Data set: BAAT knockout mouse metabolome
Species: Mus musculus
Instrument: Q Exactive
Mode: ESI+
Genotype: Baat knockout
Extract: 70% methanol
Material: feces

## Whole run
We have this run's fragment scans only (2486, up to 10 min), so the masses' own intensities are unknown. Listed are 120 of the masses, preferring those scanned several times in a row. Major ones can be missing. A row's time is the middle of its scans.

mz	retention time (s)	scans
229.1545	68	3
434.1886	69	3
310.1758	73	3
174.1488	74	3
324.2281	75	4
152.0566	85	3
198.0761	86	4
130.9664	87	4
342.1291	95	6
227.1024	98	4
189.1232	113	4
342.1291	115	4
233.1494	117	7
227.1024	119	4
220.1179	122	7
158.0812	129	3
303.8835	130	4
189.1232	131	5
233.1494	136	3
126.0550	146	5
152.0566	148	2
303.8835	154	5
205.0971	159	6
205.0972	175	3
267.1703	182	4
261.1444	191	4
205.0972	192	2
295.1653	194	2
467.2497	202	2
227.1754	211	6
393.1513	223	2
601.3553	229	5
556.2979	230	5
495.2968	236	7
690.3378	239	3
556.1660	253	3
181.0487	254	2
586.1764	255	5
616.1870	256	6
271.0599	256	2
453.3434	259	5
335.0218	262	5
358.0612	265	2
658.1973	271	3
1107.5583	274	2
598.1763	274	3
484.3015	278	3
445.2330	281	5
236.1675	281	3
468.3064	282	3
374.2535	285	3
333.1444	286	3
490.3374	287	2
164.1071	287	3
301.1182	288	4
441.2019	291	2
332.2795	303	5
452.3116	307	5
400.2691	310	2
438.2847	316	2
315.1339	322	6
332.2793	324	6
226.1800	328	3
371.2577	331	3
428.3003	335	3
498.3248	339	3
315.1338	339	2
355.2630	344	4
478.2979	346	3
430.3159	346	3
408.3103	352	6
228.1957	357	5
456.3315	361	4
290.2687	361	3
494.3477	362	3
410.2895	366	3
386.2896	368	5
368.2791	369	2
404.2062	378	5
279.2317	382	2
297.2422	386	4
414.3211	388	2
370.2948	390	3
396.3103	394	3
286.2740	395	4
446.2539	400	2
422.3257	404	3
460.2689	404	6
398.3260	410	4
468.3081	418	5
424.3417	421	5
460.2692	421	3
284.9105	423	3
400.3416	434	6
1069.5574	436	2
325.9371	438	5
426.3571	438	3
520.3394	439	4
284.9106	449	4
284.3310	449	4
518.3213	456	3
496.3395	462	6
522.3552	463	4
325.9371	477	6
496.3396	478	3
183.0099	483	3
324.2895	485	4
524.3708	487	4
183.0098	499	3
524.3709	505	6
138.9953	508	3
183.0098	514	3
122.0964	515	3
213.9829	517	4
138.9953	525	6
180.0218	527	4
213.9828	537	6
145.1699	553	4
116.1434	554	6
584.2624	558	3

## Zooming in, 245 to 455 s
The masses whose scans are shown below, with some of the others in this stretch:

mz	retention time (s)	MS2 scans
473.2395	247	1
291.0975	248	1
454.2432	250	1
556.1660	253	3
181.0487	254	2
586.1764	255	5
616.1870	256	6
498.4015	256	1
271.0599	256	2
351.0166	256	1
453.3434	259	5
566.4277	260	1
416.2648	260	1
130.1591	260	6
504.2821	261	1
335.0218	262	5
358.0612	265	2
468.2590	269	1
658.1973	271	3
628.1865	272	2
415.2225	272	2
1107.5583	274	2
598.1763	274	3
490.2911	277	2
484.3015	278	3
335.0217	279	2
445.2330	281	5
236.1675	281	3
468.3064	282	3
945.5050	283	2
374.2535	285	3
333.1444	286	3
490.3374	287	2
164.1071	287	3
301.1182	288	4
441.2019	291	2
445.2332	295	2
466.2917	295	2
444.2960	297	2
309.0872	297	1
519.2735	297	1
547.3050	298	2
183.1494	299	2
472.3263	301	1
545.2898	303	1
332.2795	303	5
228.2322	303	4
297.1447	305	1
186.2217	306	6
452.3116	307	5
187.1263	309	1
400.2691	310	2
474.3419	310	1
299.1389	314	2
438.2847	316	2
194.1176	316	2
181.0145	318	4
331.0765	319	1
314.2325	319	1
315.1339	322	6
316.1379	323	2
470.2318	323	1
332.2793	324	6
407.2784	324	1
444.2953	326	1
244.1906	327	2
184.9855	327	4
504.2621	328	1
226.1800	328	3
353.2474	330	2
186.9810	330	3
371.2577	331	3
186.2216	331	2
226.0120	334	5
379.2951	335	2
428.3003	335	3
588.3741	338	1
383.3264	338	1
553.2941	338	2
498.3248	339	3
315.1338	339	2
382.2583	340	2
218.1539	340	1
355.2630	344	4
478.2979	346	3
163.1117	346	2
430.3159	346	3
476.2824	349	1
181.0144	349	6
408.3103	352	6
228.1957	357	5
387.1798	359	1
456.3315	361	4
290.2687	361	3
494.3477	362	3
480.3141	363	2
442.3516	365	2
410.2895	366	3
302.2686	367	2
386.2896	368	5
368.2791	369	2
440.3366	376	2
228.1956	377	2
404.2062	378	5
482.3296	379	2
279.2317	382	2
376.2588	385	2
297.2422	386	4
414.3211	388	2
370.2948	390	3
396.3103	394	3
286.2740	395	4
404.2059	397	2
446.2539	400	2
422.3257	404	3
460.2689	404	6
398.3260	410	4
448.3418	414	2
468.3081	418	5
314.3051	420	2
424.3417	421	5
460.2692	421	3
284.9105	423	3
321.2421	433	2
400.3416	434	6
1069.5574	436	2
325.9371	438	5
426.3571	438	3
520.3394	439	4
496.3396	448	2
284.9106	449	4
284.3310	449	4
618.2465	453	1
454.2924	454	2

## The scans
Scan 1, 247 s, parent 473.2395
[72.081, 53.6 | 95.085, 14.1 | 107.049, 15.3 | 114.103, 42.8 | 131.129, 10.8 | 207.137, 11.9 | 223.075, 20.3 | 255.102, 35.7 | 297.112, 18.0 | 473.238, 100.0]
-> Likely formula C24H32N4O6 ([M+H]+, ion C24H33N4O6+).
Peak assignments:
72.081 C4H10N+
95.085 C7H11+
107.049 C7H7O+
114.103 C5H12N3+
131.129 C5H15N4+
207.137 C11H17N3O+•
223.075 C15H11O2+
255.102 C16H15O3+
297.112 C18H17O4+
473.238 precursor

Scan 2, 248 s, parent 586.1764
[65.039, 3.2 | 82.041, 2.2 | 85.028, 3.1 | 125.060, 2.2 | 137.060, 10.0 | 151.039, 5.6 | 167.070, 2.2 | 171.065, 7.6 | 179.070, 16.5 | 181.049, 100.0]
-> Likely formula C25H28O15 ([M+NH4]+, ion C25H32NO15+).
Peak assignments:
137.060 C8H9O2+
151.039 C8H7O3+
171.065 C8H11O4+
179.070 C10H11O3+
181.049 C9H9O4+

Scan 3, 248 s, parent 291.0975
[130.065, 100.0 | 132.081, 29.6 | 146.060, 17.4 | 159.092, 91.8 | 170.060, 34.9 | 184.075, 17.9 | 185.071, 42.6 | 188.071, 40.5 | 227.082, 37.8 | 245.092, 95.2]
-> Tentatively Malonyltryptophan, O=C(O)CC(=O)NC(Cc1c[nH]c2ccccc12)C(=O)O (C14H14N2O5, [M+H]+). Likely class: Carboxylic acids and derivatives.
Possible structures for C14H14N2O5 [M+H]+ (probability):
Malonyltryptophan, O=C(O)CC(=O)NC(Cc1c[nH]c2ccccc12)C(=O)O: 0.68
none of these: 0.32
Peak assignments:
130.065 C9H8N+
132.081 C9H10N+
146.060 C9H8NO+
159.092 C10H11N2+
170.060 C11H8NO+
184.075 C12H10NO+
185.071 C11H9N2O+
188.071 C11H10NO2+
227.082 C13H11N2O2+ (loss of CH2O2 + H2O)
245.092 C13H13N2O3+ (loss of CH2O2)

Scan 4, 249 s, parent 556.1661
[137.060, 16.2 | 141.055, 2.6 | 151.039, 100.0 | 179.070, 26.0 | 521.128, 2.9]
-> Tentative composition C24H30NO14+.
Possible structures for C24H26O14 [M+NH4]+ (probability):
COc1cc(CCC(=O)OC(C(=O)O)C(O)C(O)C(OC(=O)c2ccc(O)c(OC)c2)C(=O)O)ccc1O (in silico): 0.10
none of these: 0.90
Peak assignments:
137.060 C8H9O2+
151.039 C8H7O3+
179.070 C10H11O3+

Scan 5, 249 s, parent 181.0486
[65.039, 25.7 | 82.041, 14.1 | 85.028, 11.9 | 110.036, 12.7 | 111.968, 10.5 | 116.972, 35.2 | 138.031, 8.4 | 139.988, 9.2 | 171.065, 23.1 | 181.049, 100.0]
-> Tentatively Syringic acid, COc1cc(C(=O)O)cc(OC)c1O (C9H10O5, [M+H-H2O]+). Likely class: Benzene and substituted derivatives.
Possible structures for C9H10O5 [M+H-H2O]+ (probability):
Syringic acid, COc1cc(C(=O)O)cc(OC)c1O: 0.70
3-Hydroxy-4,5-dimethoxybenzoic acid, COc1cc(C(=O)O)cc(O)c1OC: 0.05
none of these: 0.25
Peak assignments:
65.039 C5H5+
85.028 C4H5O2+ (loss of C5H4O2)
110.036 C6H6O2+•
138.031 C7H6O3+•
181.049 precursor

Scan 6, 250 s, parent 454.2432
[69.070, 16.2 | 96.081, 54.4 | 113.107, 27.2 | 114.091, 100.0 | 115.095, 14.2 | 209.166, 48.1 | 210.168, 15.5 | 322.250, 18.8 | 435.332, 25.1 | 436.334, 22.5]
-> Fragments with one fitting formula: 114.091 C6H12NO+, 113.107 C6H13N2+, 96.081 C6H10N+, 69.070 C5H9+.

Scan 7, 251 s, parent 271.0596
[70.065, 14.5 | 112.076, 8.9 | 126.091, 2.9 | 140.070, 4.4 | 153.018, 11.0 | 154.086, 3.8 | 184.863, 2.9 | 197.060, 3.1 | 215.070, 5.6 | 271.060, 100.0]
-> Losses from the precursor: C2H2O3 to 197.060. Fragments with one fitting formula: 154.086 C8H12NO2+, 140.070 C7H10NO2+, 126.091 C7H12NO+, 112.076 C6H10NO+, 70.065 C4H8N+. Possible markers: 70.065 (proline immonium).

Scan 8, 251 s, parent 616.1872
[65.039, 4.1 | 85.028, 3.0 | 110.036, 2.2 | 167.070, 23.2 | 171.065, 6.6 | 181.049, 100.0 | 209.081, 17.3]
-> Likely formula C26H30O16 ([M+NH4]+, ion C26H34NO16+).
Peak assignments:
65.039 C5H5+
167.070 C9H11O3+
171.065 C8H11O4+
181.049 C9H9O4+
209.081 C11H13O4+

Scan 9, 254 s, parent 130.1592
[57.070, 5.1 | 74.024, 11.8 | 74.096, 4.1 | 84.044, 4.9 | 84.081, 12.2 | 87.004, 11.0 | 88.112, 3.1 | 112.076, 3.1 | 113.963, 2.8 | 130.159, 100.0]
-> The ion is C8H20N+.

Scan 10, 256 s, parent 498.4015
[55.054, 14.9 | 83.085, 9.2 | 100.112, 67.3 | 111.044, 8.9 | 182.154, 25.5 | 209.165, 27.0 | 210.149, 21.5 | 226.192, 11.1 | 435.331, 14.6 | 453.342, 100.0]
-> Tentative composition C25H56NO8+. The call may need more than this one scan.
Peak assignments:
55.054 C4H7+
83.085 C6H11+
111.044 C6H7O2+
182.154 C11H20NO+
210.149 C12H20NO2+
435.331 C23H47O7+
453.342 C23H49O8+ (loss of C2H7N)

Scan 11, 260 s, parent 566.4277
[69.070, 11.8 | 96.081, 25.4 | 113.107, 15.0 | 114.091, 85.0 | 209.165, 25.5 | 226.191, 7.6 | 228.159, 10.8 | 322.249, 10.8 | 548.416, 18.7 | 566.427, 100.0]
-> Tentative composition C30H56N5O5+. Likely class: Lactams.
Possible structures for C30H55N5O5 [M+H]+ (probability):
O=C1CCCCCNC(=O)CCCCCNC(=O)CCCCCNC(=O)CCCCCNC(=O)CCCCCN1: 0.48
none of these: 0.52
Peak assignments:
69.070 C5H9+
96.081 C6H10N+
113.107 C6H13N2+
114.091 C6H12NO+
209.165 C12H21N2O+
226.191 C12H24N3O+
228.159 C12H22NO3+
322.249 C18H32N3O2+
548.416 C30H54N5O4+ (loss of H2O)
566.427 precursor

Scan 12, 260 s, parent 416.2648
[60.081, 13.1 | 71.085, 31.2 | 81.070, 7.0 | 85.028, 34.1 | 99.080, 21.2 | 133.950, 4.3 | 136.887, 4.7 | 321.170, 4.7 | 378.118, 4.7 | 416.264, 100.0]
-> A weak lead: CAR 14:2;O3, C21H37NO7, [M+H]+. A better scan would help confirm this.
Peak assignments:
60.081 C3H10N+
71.085 C5H11+
81.070 C6H9+
85.028 C4H5O2+
99.080 C6H11O+
321.170 C18H25O5+
416.264 precursor

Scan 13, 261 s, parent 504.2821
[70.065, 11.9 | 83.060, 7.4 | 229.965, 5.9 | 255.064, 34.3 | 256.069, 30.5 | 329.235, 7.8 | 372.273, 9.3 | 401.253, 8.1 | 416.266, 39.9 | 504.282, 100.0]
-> Likely formula C25H37N5O6 ([M+H]+, ion C25H38N5O6+). A better scan would help confirm this.
Possible structures for C25H37N5O6 [M+H]+ (probability):
CCC(C)C(NC(=O)CN)C(=O)NC(Cc1ccccc1)C(=O)N1CCCC1C(=O)NC(C)C(=O)O (in silico): 0.15
none of these: 0.85
Peak assignments:
70.065 C4H8N+
83.060 C4H7N2+
255.064 C15H11O4+
256.069 C10H12N2O6+•
329.235 C21H31NO2+•
401.253 C22H33N4O3+
416.266 C22H34N5O3+ (loss of C3H4O3)
504.282 precursor

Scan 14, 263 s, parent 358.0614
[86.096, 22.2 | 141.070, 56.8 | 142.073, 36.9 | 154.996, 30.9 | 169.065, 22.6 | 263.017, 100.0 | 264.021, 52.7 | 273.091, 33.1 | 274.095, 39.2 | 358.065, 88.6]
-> Reads as metal adduct ion.

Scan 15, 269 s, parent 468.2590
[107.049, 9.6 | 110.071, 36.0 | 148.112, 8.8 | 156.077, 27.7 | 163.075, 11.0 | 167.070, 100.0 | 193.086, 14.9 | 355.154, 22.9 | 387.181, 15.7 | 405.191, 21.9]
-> Fragments with one fitting formula: 156.077 C6H10N3O2+, 148.112 C10H14N+, 110.071 C5H8N3+, 107.049 C7H7O+. Possible markers: 110.071 (histidine immonium).

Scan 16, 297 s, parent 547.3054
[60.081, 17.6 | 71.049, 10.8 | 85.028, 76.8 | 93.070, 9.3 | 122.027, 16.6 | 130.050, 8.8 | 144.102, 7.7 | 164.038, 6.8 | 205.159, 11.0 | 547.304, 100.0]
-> Likely formula C26H43NO8S ([M+NH4]+, ion C26H47N2O8S+). A better scan would help confirm this.
Peak assignments:
60.081 C3H10N+
71.049 C4H7O+
85.028 C4H5O2+
93.070 C7H9+
122.027 C3H8NO2S+
130.050 C5H8NO3+
144.102 C7H14NO2+
164.038 C5H10NO3S+
205.159 C14H21O+
547.304 precursor

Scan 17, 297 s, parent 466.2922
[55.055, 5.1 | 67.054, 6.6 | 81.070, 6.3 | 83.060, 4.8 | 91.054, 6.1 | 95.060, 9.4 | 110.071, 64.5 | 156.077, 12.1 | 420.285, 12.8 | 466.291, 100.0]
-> Tentative composition C24H40N3O6+. A better scan would help confirm this.
Peak assignments:
55.055 C4H7+
67.054 C5H7+
81.070 C6H9+
83.060 C4H7N2+
91.054 C7H7+
95.060 C5H7N2+
110.071 C5H8N3+
156.077 C6H10N3O2+
420.285 C23H38N3O4+ (loss of CH2O2)
466.291 precursor

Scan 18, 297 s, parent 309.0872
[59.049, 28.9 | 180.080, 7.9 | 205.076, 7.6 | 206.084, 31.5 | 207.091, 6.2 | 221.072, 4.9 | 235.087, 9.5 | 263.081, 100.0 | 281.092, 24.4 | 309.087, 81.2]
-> Tentatively Flazin, O=C(O)c1cc2c([nH]c3ccccc32)c(-c2ccc(CO)o2)n1 (C17H12N2O4, [M+H]+). Likely class: Harmala alkaloids.
Possible structures for C17H12N2O4 [M+H]+ (probability):
Flazin, O=C(O)c1cc2c([nH]c3ccccc32)c(-c2ccc(CO)o2)n1: 0.70
none of these: 0.30
Peak assignments:
180.080 C13H10N+
205.076 C14H9N2+
206.084 C14H10N2+•
207.091 C14H11N2+
235.087 C15H11N2O+ (loss of C2H2O3)
263.081 C16H11N2O2+ (loss of CH2O2)
281.092 C16H13N2O3+ (loss of CO)
309.087 precursor

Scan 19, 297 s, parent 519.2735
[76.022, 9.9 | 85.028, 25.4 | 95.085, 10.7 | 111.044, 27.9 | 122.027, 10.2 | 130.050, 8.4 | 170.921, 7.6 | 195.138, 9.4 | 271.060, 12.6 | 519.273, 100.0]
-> Tentative composition C27H44NaO6S+. Another ion of the same compound would help confirm this.

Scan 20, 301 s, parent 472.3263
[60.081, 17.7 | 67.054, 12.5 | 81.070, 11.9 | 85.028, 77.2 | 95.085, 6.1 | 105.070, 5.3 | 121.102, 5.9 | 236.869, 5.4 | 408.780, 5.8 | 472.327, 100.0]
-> Likely formula C25H45NO7 ([M+H]+, ion C25H46NO7+). Likely class: Fatty Acyls.
Peak assignments:
60.081 C3H10N+
67.054 C5H7+
81.070 C6H9+
85.028 C4H5O2+
95.085 C7H11+
105.070 C8H9+
121.102 C9H13+
472.327 precursor

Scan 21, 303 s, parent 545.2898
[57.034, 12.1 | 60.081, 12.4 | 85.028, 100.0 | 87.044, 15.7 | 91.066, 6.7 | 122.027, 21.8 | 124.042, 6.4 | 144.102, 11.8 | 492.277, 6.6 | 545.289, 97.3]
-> Fragments with one fitting formula: 144.102 C7H14NO2+, 87.044 C4H7O2+, 85.028 C4H5O2+, 60.081 C3H10N+, 57.034 C3H5O+. Possible markers: 85.028 (the acylcarnitine marker).

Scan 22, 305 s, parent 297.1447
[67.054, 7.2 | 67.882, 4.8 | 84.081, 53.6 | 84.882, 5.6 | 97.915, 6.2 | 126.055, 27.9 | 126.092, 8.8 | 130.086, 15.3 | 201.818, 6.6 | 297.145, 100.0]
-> Likely formula C14H20N2O5 ([M+H]+, ion C14H21N2O5+). Likely class: Carboxylic acids and derivatives.
Possible structures (probability):
CC(=O)NC(CCCCn1ccc(=O)c(O)c1C)C(=O)O as [M+H]+ (in silico): 0.07
CC(=O)NC(CCCCn1cc(O)c(=O)cc1C)C(=O)O as [M+H]+ (in silico): 0.06
CC(=O)NC(CCCC[n+]1cc(O)cc(CO)c1)C(=O)O as [M]+: 0.05
none of these: 0.82
Peak assignments:
67.054 C5H7+
84.081 C5H10N+
126.055 C6H8NO2+
126.092 C7H12NO+
130.086 C6H12NO2+
297.145 precursor

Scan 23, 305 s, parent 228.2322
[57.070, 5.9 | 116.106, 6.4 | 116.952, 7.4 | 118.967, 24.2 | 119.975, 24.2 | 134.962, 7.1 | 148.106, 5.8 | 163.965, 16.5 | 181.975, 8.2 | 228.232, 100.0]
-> Reads as inorganic or metal-containing ion.

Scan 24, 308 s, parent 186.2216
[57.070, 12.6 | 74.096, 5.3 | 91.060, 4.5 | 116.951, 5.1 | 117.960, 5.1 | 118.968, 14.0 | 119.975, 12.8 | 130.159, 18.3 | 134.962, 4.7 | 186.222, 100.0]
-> The ion is C12H28N+.

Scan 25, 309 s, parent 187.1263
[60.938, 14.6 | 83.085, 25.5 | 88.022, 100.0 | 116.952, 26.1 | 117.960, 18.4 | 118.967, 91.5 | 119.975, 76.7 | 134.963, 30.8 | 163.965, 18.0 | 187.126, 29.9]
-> Tentative composition C9H19N2S+. The call may need more than this one scan. Some main peaks are unassigned, so the spectrum may be mixed.

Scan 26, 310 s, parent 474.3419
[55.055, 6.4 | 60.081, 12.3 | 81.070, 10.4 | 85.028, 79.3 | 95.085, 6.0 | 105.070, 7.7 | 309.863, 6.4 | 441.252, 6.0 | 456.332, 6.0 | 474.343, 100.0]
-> Tentative composition C25H48NO7+. Likely class: Fatty Acyls.
Peak assignments:
55.055 C4H7+
60.081 C3H10N+
81.070 C6H9+
85.028 C4H5O2+
95.085 C7H11+
105.070 C8H9+
456.332 C25H46NO6+ (loss of H2O)
474.343 precursor

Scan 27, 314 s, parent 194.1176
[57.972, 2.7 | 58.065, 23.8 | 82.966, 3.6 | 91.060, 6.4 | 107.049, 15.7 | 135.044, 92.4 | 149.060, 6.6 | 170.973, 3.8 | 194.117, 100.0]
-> Tentatively (4-carboxyphenyl)methyl-trimethylazanium, C[N+](C)(C)Cc1ccc(C(=O)O)cc1 (C11H16NO2, [M]+).
Possible structures for C11H16NO2 [M]+ (probability):
(4-carboxyphenyl)methyl-trimethylazanium, C[N+](C)(C)Cc1ccc(C(=O)O)cc1: 0.57
(3-carboxyphenyl)methyl-trimethylazanium, C[N+](C)(C)Cc1cccc(C(=O)O)c1: 0.06
none of these: 0.37
Peak assignments:
58.065 C3H8N+
107.049 C7H7O+ (loss of C4H9NO)
135.044 C8H7O2+ (loss of C3H9N)
149.060 C9H9O2+ (loss of C2H7N)
194.117 precursor

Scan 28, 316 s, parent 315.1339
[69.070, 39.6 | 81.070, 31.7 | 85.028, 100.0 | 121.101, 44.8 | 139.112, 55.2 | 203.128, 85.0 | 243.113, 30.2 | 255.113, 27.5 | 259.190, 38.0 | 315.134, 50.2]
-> Likely formula C17H18N2O4 ([M+H]+, ion C17H19N2O4+). A better scan would help confirm this.
Possible structures for C17H18N2O4 [M+H]+ (probability):
C=CC1=C(C)C(=O)NC1=Cc1[nH]c(C=O)c(CCC(=O)O)c1C: 0.09
C=CC1=C(C)C(=Cc2[nH]c(C=O)c(CCC(=O)O)c2C)NC1=O: 0.05
none of these: 0.86
Peak assignments:
69.070 C5H9+
81.070 C6H9+
85.028 C4H5O2+
121.101 C9H13+
139.112 C9H15O+
243.113 C14H15N2O2+ (loss of C3H4O2)
255.113 C15H15N2O2+ (loss of C2H4O2)
315.134 precursor

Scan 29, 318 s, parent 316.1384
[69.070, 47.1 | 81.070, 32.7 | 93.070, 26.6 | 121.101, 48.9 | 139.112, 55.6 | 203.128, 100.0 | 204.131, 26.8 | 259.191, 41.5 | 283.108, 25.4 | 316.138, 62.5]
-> Tentative composition C14H22NO7+. The call may need more than this one scan.
Peak assignments:
69.070 C5H9+
81.070 C6H9+
93.070 C7H9+
121.101 C9H13+
139.112 C9H15O+
203.128 C10H19O4+
316.138 precursor

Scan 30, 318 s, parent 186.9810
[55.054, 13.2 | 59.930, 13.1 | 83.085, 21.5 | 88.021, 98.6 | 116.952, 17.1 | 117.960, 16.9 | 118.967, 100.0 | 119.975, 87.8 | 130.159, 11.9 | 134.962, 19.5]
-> Reads as inorganic or metal-containing ion.

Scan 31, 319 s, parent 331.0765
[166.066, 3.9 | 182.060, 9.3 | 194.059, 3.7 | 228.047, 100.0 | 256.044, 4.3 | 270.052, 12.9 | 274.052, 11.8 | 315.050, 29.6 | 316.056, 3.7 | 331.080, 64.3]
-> Candidate ion formulas, none certain: C12H15N2O9+, score 0.22.

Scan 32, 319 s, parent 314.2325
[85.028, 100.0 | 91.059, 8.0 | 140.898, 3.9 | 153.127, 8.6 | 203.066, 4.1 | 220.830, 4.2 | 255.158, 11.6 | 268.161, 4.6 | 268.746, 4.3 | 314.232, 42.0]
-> The ion is C17H32NO4+. Likely class: Fatty Acyls. A better scan would help confirm this.
Peak assignments:
85.028 C4H5O2+
153.127 C10H17O+
314.232 precursor

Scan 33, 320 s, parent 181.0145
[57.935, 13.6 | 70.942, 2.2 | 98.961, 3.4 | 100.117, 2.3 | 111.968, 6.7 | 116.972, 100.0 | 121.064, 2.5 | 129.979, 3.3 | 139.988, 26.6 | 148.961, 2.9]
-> Reads as inorganic or metal-containing ion.

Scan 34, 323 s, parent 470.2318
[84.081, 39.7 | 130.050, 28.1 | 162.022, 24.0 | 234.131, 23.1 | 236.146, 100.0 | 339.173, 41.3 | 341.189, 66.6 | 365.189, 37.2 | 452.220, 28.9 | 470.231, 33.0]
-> Tentative composition C22H36N3O6S+. Likely class: Carboxylic acids and derivatives.
Peak assignments:
84.081 C5H10N+
130.050 C5H8NO3+
162.022 C5H8NO3S+
234.131 C14H20NS+
236.146 C14H22NS+
339.173 C17H27N2O3S+
341.189 C17H29N2O3S+
365.189 C19H29N2O3S+
452.220 C22H34N3O5S+ (loss of H2O)
470.231 precursor

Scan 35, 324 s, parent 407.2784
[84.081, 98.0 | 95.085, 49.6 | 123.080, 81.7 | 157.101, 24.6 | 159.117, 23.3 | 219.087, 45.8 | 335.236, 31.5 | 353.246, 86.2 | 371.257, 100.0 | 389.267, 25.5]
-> Losses from the precursor: 2 H2O to 371.257, 3 H2O to 353.246. Fragments with one fitting formula: 159.117 C12H15+, 157.101 C12H13+, 123.080 C8H11O+, 95.085 C7H11+, 84.081 C5H10N+. Possible markers: 84.081 (lysine or pipecolate immonium).

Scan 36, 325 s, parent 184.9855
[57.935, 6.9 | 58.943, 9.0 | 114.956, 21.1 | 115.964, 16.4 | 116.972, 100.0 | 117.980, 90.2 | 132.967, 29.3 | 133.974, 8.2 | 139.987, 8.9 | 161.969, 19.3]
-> Reads as inorganic or metal-containing ion.

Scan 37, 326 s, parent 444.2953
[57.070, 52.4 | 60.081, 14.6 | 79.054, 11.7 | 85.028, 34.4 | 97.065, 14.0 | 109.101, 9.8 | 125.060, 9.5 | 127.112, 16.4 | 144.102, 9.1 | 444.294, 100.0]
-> Likely formula C23H41NO7 ([M+H]+, ion C23H42NO7+). Likely class: Fatty Acyls.
Peak assignments:
57.070 C4H9+
60.081 C3H10N+
79.054 C6H7+
85.028 C4H5O2+
97.065 C6H9O+
109.101 C8H13+
125.060 C7H9O2+
127.112 C8H15O+
144.102 C7H14NO2+
444.294 precursor

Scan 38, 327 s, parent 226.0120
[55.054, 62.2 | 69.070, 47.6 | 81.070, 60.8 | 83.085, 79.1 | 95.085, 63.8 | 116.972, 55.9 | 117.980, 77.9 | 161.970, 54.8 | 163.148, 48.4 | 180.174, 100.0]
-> Reads as inorganic or metal-containing ion. A better scan would help confirm this.

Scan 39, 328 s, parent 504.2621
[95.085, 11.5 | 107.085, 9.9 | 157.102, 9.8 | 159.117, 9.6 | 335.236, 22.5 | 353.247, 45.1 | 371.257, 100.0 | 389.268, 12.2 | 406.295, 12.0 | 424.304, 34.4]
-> The ion is C24H42NO8S+.

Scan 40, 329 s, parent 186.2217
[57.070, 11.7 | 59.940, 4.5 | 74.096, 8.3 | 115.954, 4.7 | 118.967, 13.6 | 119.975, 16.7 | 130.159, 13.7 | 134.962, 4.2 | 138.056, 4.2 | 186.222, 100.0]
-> The ion is C12H28N+.

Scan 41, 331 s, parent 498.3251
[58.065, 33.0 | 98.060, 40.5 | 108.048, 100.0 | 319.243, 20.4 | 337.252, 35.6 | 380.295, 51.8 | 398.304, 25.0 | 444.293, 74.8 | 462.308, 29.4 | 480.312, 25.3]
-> Tentatively CC(CCC(=O)NCCS(C)=O)C1CCC2C3C(O)CC4CC(O)CCC4(C)C3CC(O)C12C (C27H47NO5S, [M+H]+). Likely class: Steroids and steroid derivatives.
Possible structures for C27H47NO5S [M+H]+ (probability):
CC(CCC(=O)NCCS(C)=O)C1CCC2C3C(O)CC4CC(O)CCC4(C)C3CC(O)C12C: 0.56
none of these: 0.44
Peak assignments:
58.065 C3H8N+
98.060 C5H8NO+
108.048 C3H10NOS+
319.243 C24H31+
337.252 C24H33O+
380.295 C26H38NO+
398.304 C26H40NO2+
444.293 C27H42NO2S+ (loss of 3 H2O)

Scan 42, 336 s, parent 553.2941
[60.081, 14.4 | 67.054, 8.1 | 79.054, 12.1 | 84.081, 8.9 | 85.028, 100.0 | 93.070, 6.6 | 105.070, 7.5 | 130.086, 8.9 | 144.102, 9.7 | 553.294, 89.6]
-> Fragments with one fitting formula: 144.102 C7H14NO2+, 130.086 C6H12NO2+, 105.070 C8H9+, 93.070 C7H9+, 85.028 C4H5O2+, 84.081 C5H10N+, 79.054 C6H7+, 67.054 C5H7+, 60.081 C3H10N+. Possible markers: 85.028 (the acylcarnitine marker). Candidate ion formulas, none certain: C28H45N2O7S+, score 0.36.

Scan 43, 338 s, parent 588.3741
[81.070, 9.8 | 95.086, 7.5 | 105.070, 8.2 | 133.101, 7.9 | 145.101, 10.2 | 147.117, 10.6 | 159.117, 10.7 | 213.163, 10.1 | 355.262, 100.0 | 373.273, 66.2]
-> The ion is C30H54NO10+. Some main peaks are unassigned, so the spectrum may be mixed.

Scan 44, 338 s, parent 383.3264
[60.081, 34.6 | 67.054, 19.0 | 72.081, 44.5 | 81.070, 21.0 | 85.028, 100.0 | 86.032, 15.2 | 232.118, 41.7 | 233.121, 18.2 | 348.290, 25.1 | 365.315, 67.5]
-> Likely formula C22H42N2O3 ([M+H]+, ion C22H43N2O3+). A better scan would help confirm this.
Peak assignments:
60.081 C3H10N+
67.054 C5H7+
72.081 C4H10N+
81.070 C6H9+
85.028 C4H5O2+
348.290 C22H38NO2+ (loss of H2O + NH3)
365.315 C22H41N2O2+ (loss of H2O)

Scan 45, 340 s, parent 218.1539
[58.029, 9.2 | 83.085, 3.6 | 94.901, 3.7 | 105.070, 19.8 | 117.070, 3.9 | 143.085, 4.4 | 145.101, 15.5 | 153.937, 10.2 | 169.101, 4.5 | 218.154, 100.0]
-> Tentative composition C14H20NO+.
Peak assignments:
58.029 C2H4NO+
83.085 C6H11+
105.070 C8H9+
117.070 C9H9+
143.085 C11H11+ (loss of C3H9NO)
145.101 C11H13+ (loss of C3H7NO)
169.101 C13H13+
218.154 precursor

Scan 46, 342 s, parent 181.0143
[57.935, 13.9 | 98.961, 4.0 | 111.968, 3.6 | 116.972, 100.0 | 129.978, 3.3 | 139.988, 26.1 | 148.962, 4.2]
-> Reads as inorganic or metal-containing ion.

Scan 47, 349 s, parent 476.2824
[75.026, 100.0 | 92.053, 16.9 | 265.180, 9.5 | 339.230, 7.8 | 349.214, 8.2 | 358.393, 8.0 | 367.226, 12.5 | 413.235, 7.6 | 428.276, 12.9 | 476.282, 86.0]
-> Likely formula C27H41NO4S ([M+H]+, ion C27H42NO4S+). A better scan would help confirm this.
Possible structures for C27H41NO4S [M+H]+ (probability):
CSCCNC(=O)CCC(C)C1CCC2C3CC(=O)C4CC(=O)CCC4(C)C3CC(=O)C12C (in silico): 0.14
CSCCNC(=O)CCC(C)C1CCC2C3C(=O)CC4CC(=O)CCC4(C)C3CC(=O)C12C (in silico): 0.04
none of these: 0.82
Peak assignments:
75.026 C3H7S+
92.053 C3H10NS+
265.180 C16H25O3+
367.226 C24H31O3+
476.282 precursor

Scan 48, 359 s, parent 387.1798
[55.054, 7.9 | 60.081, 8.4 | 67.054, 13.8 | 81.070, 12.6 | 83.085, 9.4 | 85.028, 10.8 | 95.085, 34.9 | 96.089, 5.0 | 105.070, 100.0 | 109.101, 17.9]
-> Likely formula C22H26O6 ([M+H]+, ion C22H27O6+).
Possible structures for C22H26O6 [M+H]+ (probability):
Cc1ccc(C2OC3COC(c4ccc(C)cc4)OC3C(C(O)CO)O2)cc1: 0.23
none of these: 0.77
Peak assignments:
55.054 C4H7+
67.054 C5H7+
81.070 C6H9+
83.085 C6H11+
85.028 C4H5O2+
95.085 C7H11+
105.070 C8H9+
109.101 C8H13+

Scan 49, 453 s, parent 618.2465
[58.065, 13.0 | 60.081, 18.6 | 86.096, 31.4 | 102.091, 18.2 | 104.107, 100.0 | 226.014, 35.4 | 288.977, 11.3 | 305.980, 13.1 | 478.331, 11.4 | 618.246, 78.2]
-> Fragments with one fitting formula: 104.107 C5H14NO+, 102.091 C5H12NO+, 86.096 C5H12N+, 60.081 C3H10N+, 58.065 C3H8N+. Possible markers: 104.107 (choline), 86.096 (leucine or isoleucine immonium).

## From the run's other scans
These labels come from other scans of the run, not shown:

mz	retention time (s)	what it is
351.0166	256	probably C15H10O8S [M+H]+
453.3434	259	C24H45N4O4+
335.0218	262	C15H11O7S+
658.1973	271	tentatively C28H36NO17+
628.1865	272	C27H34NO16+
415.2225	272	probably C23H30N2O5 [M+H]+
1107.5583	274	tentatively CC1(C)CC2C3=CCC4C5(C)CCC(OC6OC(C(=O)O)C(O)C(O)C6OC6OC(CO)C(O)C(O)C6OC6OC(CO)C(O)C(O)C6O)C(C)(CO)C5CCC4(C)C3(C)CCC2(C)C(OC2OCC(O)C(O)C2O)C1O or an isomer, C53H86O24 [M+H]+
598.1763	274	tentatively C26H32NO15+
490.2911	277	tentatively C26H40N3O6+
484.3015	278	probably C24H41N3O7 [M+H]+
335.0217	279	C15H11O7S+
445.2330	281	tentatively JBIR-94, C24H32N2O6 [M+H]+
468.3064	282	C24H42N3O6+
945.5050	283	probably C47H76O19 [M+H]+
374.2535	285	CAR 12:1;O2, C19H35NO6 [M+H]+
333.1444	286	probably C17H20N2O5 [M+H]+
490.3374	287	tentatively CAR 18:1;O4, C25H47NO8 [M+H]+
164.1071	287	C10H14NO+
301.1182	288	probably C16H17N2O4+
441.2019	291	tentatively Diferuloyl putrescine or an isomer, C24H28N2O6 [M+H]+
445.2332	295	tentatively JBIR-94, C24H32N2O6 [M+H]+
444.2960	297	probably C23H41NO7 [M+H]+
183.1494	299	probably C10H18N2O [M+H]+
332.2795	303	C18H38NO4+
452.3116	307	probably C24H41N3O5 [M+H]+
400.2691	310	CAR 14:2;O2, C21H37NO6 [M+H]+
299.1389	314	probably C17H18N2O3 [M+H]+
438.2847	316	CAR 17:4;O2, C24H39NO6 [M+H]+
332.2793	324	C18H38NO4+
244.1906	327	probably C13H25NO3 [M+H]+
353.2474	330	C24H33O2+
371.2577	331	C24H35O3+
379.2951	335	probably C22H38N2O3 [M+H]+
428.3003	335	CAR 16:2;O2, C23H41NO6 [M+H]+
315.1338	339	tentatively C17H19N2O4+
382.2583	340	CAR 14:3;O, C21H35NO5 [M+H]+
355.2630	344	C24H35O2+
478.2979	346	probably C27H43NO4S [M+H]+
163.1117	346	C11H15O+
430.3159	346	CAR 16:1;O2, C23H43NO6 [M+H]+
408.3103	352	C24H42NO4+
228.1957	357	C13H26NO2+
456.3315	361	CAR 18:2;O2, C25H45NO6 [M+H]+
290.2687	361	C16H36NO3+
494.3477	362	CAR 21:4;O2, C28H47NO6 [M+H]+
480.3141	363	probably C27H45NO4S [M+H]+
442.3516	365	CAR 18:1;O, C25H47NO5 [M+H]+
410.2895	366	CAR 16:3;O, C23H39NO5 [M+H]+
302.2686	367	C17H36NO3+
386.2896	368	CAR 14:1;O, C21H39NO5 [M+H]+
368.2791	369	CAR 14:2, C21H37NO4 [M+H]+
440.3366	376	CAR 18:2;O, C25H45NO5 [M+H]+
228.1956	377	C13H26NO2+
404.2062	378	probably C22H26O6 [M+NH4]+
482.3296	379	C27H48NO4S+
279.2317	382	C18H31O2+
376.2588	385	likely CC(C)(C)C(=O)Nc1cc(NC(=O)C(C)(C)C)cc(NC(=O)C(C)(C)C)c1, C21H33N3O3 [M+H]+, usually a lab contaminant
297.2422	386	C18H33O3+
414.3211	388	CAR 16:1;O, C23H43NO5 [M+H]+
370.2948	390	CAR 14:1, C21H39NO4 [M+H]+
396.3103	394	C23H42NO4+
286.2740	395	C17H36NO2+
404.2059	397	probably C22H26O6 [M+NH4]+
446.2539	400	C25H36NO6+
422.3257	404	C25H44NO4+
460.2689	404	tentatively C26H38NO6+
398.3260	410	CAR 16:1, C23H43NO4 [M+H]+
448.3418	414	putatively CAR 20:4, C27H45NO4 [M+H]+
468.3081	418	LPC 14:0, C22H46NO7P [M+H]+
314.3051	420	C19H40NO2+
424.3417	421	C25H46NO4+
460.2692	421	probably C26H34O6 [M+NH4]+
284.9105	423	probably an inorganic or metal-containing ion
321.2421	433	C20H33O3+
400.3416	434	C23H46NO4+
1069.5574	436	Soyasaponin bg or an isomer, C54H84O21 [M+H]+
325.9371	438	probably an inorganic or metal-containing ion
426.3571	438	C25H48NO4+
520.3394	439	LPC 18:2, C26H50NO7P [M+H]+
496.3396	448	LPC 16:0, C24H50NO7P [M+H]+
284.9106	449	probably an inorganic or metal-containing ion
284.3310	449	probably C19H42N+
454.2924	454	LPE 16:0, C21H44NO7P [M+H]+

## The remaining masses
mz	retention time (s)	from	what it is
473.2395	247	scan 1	probably C24H32N4O6 [M+H]+
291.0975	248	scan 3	tentatively Malonyltryptophan, C14H14N2O5 [M+H]+
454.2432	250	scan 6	unknown
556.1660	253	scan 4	tentatively C24H30NO14+
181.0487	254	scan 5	tentatively Syringic acid, C9H10O5 [M+H-H2O]+
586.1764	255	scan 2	probably C25H28O15 [M+NH4]+
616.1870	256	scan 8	probably C26H30O16 [M+NH4]+
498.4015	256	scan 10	tentatively C25H56NO8+
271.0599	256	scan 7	unknown
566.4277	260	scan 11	tentatively C30H56N5O5+
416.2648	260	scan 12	tentatively CAR 14:2;O3, C21H37NO7 [M+H]+
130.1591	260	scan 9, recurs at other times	probably C8H20N+ (perhaps background, or a peak's tail)
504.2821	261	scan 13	probably C25H37N5O6 [M+H]+
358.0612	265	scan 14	probably a metal adduct ion
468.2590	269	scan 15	unknown
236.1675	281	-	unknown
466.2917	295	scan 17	tentatively C24H40N3O6+
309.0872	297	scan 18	tentatively Flazin, C17H12N2O4 [M+H]+
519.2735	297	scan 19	tentatively C27H44NaO6S+
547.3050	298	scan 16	probably C26H43NO8S [M+NH4]+
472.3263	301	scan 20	probably C25H45NO7 [M+H]+
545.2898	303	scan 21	unknown
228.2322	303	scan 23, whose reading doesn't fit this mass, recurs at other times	unknown (perhaps background, or a peak's tail)
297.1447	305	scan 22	probably C14H20N2O5 [M+H]+
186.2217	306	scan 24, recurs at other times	probably C12H28N+ (perhaps background, or a peak's tail)
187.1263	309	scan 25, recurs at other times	tentatively C9H19N2S+ (the spectrum may be mixed) (perhaps background, or a peak's tail)
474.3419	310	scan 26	tentatively C25H48NO7+
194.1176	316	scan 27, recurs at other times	tentatively (4-carboxyphenyl)methyl-trimethylazanium, C11H16NO2 [M]+, usually a lab contaminant (perhaps background, or a peak's tail)
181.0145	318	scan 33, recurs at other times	probably an inorganic or metal-containing ion (perhaps background, or a peak's tail)
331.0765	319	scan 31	unknown
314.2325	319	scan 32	probably C17H32NO4+
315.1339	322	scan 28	probably C17H18N2O4 [M+H]+
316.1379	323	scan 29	tentatively C14H22NO7+
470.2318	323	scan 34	tentatively C22H36N3O6S+
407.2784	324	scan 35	unknown
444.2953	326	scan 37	probably C23H41NO7 [M+H]+
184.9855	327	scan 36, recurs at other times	probably an inorganic or metal-containing ion (perhaps background, or a peak's tail)
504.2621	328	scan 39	probably C24H42NO8S+
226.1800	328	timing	probably [M+H-H2O]+ of the molecule that gives 244.1906 (C13H25NO3)
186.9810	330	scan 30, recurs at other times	probably an inorganic or metal-containing ion (perhaps background, or a peak's tail)
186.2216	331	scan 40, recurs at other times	probably C12H28N+ (perhaps background, or a peak's tail)
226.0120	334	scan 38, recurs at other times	probably an inorganic or metal-containing ion (perhaps background, or a peak's tail)
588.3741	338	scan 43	probably C30H54NO10+ (the spectrum may be mixed)
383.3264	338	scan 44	probably C22H42N2O3 [M+H]+
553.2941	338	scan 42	unknown
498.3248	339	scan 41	tentatively CC(CCC(=O)NCCS(C)=O)C1CCC2C3C(O)CC4CC(O)CCC4(C)C3CC(O)C12C, C27H47NO5S [M+H]+
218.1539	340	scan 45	tentatively C14H20NO+
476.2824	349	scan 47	probably C27H41NO4S [M+H]+
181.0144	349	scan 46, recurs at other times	probably an inorganic or metal-containing ion (perhaps background, or a peak's tail)
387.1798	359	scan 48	probably C22H26O6 [M+H]+
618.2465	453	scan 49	unknown

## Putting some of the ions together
- At 327 s, 2 masses probably come from one molecule, C13H25NO3: 244.1906 [M+H]+ and 226.1800 [M+H-H2O]+.